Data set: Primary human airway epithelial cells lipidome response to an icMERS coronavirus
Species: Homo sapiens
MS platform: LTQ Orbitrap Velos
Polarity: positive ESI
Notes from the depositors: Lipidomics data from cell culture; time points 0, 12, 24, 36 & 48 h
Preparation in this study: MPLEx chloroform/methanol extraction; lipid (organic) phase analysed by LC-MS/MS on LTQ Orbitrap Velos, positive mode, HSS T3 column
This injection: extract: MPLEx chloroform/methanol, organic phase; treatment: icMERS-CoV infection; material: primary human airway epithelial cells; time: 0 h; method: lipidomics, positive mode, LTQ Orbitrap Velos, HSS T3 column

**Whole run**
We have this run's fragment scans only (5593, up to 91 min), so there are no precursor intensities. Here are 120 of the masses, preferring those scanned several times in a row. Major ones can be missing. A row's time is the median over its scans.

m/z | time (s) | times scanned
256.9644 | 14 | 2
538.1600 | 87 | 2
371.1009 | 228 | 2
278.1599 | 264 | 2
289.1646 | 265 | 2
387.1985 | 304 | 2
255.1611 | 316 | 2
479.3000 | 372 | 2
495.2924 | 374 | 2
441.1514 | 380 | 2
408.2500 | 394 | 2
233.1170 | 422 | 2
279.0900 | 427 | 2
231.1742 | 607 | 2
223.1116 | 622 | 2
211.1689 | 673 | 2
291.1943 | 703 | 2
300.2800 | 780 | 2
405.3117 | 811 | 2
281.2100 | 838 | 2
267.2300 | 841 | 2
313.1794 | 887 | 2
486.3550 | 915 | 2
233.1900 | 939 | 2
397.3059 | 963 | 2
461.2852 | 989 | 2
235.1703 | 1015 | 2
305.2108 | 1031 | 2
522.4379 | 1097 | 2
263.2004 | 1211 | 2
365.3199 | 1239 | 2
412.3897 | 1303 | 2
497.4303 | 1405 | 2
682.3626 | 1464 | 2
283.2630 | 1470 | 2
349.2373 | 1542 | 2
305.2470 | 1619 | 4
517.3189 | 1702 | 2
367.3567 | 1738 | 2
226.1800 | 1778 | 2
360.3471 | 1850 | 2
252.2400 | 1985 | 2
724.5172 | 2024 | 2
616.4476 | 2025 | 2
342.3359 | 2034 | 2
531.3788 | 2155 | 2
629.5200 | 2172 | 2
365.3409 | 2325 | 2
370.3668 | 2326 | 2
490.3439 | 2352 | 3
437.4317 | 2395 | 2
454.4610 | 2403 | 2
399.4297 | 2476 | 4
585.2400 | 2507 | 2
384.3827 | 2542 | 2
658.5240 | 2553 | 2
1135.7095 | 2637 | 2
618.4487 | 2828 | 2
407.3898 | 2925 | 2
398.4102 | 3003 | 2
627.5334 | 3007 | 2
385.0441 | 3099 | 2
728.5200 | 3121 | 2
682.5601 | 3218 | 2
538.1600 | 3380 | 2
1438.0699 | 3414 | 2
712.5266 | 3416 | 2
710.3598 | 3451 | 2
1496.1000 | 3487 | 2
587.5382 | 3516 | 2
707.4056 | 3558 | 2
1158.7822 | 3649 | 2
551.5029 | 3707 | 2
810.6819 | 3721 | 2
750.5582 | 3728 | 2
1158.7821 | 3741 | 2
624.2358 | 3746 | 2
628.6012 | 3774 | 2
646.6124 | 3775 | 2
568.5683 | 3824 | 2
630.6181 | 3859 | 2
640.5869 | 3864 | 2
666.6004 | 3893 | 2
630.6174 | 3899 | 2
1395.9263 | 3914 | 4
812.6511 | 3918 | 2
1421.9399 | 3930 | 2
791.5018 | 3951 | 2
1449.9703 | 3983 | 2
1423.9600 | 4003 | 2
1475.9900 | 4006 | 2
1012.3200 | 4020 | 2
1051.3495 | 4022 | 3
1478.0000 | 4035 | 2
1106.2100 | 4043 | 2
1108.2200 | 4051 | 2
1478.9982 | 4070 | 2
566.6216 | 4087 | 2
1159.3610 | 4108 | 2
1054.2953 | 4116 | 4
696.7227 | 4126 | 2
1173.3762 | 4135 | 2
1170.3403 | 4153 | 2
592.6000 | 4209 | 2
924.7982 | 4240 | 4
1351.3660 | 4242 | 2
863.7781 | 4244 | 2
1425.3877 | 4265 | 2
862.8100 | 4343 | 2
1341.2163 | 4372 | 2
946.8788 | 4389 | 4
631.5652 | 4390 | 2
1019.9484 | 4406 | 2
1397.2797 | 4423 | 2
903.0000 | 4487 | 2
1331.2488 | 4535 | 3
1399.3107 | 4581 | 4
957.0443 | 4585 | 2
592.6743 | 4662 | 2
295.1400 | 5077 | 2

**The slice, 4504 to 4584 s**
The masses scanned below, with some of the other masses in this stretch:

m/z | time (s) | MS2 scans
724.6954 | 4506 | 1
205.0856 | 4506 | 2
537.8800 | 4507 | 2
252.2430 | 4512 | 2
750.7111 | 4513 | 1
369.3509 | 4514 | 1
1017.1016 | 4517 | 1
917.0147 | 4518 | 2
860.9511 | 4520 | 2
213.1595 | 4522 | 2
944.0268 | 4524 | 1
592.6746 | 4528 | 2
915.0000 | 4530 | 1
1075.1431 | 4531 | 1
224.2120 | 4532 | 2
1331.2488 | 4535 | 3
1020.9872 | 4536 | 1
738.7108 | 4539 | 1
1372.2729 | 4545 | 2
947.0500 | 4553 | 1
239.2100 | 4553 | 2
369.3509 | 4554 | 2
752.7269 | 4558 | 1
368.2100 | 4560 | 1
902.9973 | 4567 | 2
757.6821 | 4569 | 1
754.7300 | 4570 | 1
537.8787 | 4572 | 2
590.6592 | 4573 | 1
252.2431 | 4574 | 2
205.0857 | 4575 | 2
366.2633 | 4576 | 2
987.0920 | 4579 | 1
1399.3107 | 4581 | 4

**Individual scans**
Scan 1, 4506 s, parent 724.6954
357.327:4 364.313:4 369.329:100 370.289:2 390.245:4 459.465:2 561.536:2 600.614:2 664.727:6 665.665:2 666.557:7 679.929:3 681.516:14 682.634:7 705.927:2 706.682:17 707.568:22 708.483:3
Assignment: Best ion formula, uncertain: C49H90NO2+. Some main peaks are unassigned, so the spectrum may be mixed.

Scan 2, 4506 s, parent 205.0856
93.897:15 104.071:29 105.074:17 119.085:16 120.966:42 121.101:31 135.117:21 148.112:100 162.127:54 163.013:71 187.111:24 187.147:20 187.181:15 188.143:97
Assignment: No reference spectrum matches. Formula: undetermined. Neutral losses: C3H2O3 to 119.085. Fragments with one fitting formula: 119.085 C9H11+.

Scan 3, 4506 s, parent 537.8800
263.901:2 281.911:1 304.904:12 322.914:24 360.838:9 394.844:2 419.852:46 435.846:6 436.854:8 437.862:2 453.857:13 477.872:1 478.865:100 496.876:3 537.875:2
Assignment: Reads as inorganic or metal-containing ion.

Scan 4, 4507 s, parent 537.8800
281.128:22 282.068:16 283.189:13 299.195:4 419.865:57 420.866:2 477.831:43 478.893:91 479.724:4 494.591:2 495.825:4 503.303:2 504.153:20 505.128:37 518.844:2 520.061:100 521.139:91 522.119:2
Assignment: Reads as inorganic or metal-containing ion. A better scan would help confirm this.

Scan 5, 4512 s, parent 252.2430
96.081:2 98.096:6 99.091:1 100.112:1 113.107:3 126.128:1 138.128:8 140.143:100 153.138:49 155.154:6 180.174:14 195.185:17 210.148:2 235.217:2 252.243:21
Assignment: Likely formula C15H29N3 ([M+H]+, ion C15H30N3+).
Peaks: 98.096: C6H12N+ loss of C9H18N2; 138.128: C9H16N+ loss of C6H14N2; 140.143: C9H18N+ loss of C6H12N2; 153.138: C9H17N2+ loss of C6H13N; 155.154: C9H19N2+ loss of C6H11N; 180.174: C12H22N+ loss of C3H8N2; 195.185: C12H23N2+ loss of C3H7N; 252.243: precursor

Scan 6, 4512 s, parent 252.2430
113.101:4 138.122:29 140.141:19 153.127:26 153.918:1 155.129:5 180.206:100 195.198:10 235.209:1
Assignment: Ion formula C15H30N3+; adduct and structure open. A better scan would help confirm this. Some main peaks are unassigned, so the spectrum may be mixed.

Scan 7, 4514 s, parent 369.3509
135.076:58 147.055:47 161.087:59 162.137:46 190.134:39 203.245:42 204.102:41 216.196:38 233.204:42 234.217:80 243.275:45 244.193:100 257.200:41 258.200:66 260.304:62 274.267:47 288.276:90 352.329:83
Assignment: Ion formula C27H45+; adduct and structure open. A better scan would help confirm this. Some main peaks are unassigned, so the spectrum may be mixed.

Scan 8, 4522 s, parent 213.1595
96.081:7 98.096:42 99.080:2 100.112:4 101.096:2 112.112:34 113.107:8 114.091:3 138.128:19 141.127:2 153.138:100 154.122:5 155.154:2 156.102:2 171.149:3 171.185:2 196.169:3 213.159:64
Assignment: Likely formula C11H20N2O2 ([M+H]+, ion C11H21N2O2+).
Peaks: 96.081: C6H10N+ loss of C5H11NO2; 98.096: C6H12N+ loss of C5H9NO2; 112.112: C7H14N+ loss of C4H7NO2; 113.107: C6H13N2+ loss of C5H8O2; 138.128: C9H16N+ loss of C2H5NO2; 153.138: C9H17N2+ loss of C2H4O2; 154.122: C9H16NO+ loss of C2H5NO; 213.159: precursor

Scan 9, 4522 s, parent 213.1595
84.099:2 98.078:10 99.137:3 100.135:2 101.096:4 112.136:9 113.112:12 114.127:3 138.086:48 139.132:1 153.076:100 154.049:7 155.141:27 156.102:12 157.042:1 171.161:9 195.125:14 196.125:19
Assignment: Ion formula C11H21N2O2+; adduct and structure open. A better scan would help confirm this. Some main peaks are unassigned, so the spectrum may be mixed.

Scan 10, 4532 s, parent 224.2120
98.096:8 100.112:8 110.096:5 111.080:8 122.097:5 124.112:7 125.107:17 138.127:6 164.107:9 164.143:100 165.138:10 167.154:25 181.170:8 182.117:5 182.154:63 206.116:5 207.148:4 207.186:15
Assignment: Likely formula C13H25N3 ([M+H]+, ion C13H26N3+).
Candidates for C13H25N3 [M+H]+, with the chance of each: CC(C)C1N2CC3(C)CN1CC(C)(C2)C3N 11%; not listed 89%
Peaks: 98.096: C6H12N+ loss of C7H14N2; 100.112: C6H14N+ loss of C7H12N2; 110.096: C7H12N+ loss of C6H14N2; 122.097: C8H12N+ loss of C5H14N2; 124.112: C8H14N+ loss of C5H12N2; 125.107: C7H13N2+ loss of C6H13N; 138.127: C9H16N+ loss of C4H10N2; 164.143: C11H18N+ loss of C2H8N2; 165.138: C10H17N2+ loss of C3H9N; 167.154: C10H19N2+ loss of C3H7N; 181.170: C11H21N2+ loss of C2H5N; 207.186: C13H23N2+ loss of NH3

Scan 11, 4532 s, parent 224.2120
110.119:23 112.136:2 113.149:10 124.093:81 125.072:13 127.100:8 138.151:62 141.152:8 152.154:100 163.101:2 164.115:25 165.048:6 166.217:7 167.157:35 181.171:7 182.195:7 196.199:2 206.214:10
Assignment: Ion formula C13H26N3+; adduct and structure open. A better scan would help confirm this. Some main peaks are unassigned, so the spectrum may be mixed.

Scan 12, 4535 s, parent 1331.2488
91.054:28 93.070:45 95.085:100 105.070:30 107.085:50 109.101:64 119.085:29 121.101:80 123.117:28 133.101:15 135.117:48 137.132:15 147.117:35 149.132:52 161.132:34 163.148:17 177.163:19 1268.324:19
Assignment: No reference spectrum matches. Formula: undetermined. Fragments with one fitting formula: 163.148 C12H19+, 161.132 C12H17+, 149.132 C11H17+, 147.117 C11H15+, 137.132 C10H17+, 135.117 C10H15+, 133.101 C10H13+, 123.117 C9H15+, 121.101 C9H13+, 119.085 C9H11+, 109.101 C8H13+, 107.085 C8H11+, 105.070 C8H9+, 95.085 C7H11+, 93.070 C7H9+, 91.054 C7H7+.

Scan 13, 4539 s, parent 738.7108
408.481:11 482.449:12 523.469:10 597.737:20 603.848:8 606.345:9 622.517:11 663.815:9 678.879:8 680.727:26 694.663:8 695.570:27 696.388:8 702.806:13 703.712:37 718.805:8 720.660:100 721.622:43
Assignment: Best ion formula, uncertain: C50H92NO2+.

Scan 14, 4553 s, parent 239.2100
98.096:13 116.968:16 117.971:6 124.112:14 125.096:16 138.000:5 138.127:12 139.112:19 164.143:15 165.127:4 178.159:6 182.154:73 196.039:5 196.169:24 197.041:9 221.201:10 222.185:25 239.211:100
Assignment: Likely formula C14H26N2O ([M+H]+, ion C14H27N2O+).
Peaks: 98.096: C6H12N+ loss of C8H15NO; 124.112: C8H14N+ loss of C6H13NO; 125.096: C8H13O+ loss of C6H14N2; 138.127: C9H16N+ loss of C5H11NO; 139.112: C9H15O+ loss of C5H12N2; 164.143: C11H18N+ loss of C3H9NO; 165.127: C11H17O+ loss of C3H10N2; 178.159: C12H20N+ loss of C2H7NO; 182.154: C11H20NO+ loss of C3H7N; 196.169: C12H22NO+ loss of C2H5N; 221.201: C14H25N2+ loss of H2O; 222.185: C14H24NO+ loss of NH3; 239.211: precursor

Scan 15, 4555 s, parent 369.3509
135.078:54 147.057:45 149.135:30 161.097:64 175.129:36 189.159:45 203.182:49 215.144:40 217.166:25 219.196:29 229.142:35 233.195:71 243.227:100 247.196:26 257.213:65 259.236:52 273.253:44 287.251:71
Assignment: Ion formula C27H45+; adduct and structure open. A better scan would help confirm this. Some main peaks are unassigned, so the spectrum may be mixed.

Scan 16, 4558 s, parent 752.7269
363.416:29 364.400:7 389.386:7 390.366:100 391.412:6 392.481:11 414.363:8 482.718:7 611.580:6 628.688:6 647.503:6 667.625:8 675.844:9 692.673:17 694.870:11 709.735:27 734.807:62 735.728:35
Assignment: Best ion formula, uncertain: C51H94NO2+. Some main peaks are unassigned, so the spectrum may be mixed.

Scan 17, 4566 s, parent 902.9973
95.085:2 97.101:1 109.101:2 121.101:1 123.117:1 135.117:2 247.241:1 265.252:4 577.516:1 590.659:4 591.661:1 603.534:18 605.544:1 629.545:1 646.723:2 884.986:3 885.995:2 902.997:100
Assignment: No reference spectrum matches. Formula: undetermined. Neutral losses: H2O to 884.986. Fragments with one fitting formula: 135.117 C10H15+, 121.101 C9H13+, 109.101 C8H13+, 97.101 C7H13+, 95.085 C7H11+.

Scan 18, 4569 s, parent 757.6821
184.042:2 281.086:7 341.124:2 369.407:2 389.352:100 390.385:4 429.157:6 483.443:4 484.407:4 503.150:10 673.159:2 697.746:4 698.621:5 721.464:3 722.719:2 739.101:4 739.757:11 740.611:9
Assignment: Best ion formula, uncertain: C51H90NaO2+. Another ion of the same compound would help confirm this. Some main peaks are unassigned, so the spectrum may be mixed.

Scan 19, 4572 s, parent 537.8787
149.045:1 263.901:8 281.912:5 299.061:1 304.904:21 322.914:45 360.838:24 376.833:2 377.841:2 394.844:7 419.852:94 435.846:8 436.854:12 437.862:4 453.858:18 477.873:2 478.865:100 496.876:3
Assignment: Reads as inorganic or metal-containing ion.

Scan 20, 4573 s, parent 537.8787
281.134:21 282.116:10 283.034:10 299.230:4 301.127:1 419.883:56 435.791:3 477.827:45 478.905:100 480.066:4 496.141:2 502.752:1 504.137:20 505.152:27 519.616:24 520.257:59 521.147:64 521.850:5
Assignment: Reads as inorganic or metal-containing ion. A better scan would help confirm this.

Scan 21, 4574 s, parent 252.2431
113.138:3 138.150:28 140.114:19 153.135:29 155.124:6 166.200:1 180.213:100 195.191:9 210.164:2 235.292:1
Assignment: Ion formula C15H30N3+; adduct and structure open. A better scan would help confirm this. Some main peaks are unassigned, so the spectrum may be mixed.

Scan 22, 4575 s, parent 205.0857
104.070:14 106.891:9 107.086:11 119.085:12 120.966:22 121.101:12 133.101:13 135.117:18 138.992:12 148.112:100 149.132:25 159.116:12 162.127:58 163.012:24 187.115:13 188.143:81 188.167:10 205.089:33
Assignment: Best ion formula, uncertain: C12H13O3+. This spectrum alone may not be enough to confirm it.

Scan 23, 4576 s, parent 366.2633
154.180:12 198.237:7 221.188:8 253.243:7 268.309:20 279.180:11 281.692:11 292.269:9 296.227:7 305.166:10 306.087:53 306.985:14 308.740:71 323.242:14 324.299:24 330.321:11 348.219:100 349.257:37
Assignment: Best ion formula, uncertain: C21H36NO4+. Some main peaks are unassigned, so the spectrum may be mixed.

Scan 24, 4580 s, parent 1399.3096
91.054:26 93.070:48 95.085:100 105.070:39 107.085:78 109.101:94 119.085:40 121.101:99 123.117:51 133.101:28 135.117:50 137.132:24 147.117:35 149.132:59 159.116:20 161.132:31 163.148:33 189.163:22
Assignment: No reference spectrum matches. Formula: undetermined. Fragments with one fitting formula: 163.148 C12H19+, 161.132 C12H17+, 159.116 C12H15+, 149.132 C11H17+, 147.117 C11H15+, 137.132 C10H17+, 135.117 C10H15+, 133.101 C10H13+, 123.117 C9H15+, 121.101 C9H13+, 119.085 C9H11+, 109.101 C8H13+, 107.085 C8H11+, 105.070 C8H9+, 95.085 C7H11+, 93.070 C7H9+, 91.054 C7H7+.

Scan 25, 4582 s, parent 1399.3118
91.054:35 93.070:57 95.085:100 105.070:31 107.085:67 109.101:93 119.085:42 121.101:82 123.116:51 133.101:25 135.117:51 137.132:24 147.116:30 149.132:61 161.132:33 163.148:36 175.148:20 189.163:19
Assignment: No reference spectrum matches. Formula: undetermined. Fragments with one fitting formula: 163.148 C12H19+, 161.132 C12H17+, 149.132 C11H17+, 147.116 C11H15+, 137.132 C10H17+, 135.117 C10H15+, 133.101 C10H13+, 123.116 C9H15+, 121.101 C9H13+, 119.085 C9H11+, 109.101 C8H13+, 107.085 C8H11+, 105.070 C8H9+, 95.085 C7H11+, 93.070 C7H9+, 91.054 C7H7+.

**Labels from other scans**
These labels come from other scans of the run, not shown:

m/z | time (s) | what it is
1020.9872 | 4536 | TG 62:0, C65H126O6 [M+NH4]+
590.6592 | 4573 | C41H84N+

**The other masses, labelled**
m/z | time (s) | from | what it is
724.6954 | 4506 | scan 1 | tentatively C49H90NO2+ (the spectrum may be mixed)
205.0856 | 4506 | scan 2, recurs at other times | unknown (perhaps background, or a peak's tail)
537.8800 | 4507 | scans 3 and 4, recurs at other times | probably an inorganic or metal-containing ion (perhaps background, or a peak's tail)
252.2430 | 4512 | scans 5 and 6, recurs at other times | probably C15H29N3 [M+H]+ (perhaps background, or a peak's tail)
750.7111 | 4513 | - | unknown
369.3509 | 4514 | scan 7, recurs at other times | probably C27H45+ (the spectrum may be mixed) (perhaps background, or a peak's tail)
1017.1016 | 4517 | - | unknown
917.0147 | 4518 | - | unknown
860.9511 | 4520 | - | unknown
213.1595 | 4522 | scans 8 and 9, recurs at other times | probably C11H20N2O2 [M+H]+ (perhaps background, or a peak's tail)
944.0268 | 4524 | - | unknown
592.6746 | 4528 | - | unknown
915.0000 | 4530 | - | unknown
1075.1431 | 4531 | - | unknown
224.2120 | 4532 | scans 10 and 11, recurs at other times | probably C13H25N3 [M+H]+ (perhaps background, or a peak's tail)
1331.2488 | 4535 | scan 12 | unknown
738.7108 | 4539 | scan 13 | tentatively C50H92NO2+
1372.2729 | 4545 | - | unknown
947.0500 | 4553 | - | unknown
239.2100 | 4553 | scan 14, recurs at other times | probably C14H26N2O [M+H]+ (perhaps background, or a peak's tail)
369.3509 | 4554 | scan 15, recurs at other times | probably C27H45+ (the spectrum may be mixed) (perhaps background, or a peak's tail)
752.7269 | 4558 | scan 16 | tentatively C51H94NO2+ (the spectrum may be mixed)
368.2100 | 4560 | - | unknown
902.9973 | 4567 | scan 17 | unknown
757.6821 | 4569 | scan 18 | tentatively C51H90NaO2+ (the spectrum may be mixed)
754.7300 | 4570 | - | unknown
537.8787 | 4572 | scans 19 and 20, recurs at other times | probably an inorganic or metal-containing ion (perhaps background, or a peak's tail)
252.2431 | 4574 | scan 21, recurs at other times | probably C15H30N3+ (the spectrum may be mixed) (perhaps background, or a peak's tail)
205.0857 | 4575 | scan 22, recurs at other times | tentatively C12H13O3+ (perhaps background, or a peak's tail)
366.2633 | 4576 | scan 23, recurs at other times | tentatively C21H36NO4+ (the spectrum may be mixed) (perhaps background, or a peak's tail)
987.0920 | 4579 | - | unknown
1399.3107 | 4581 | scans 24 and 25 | unknown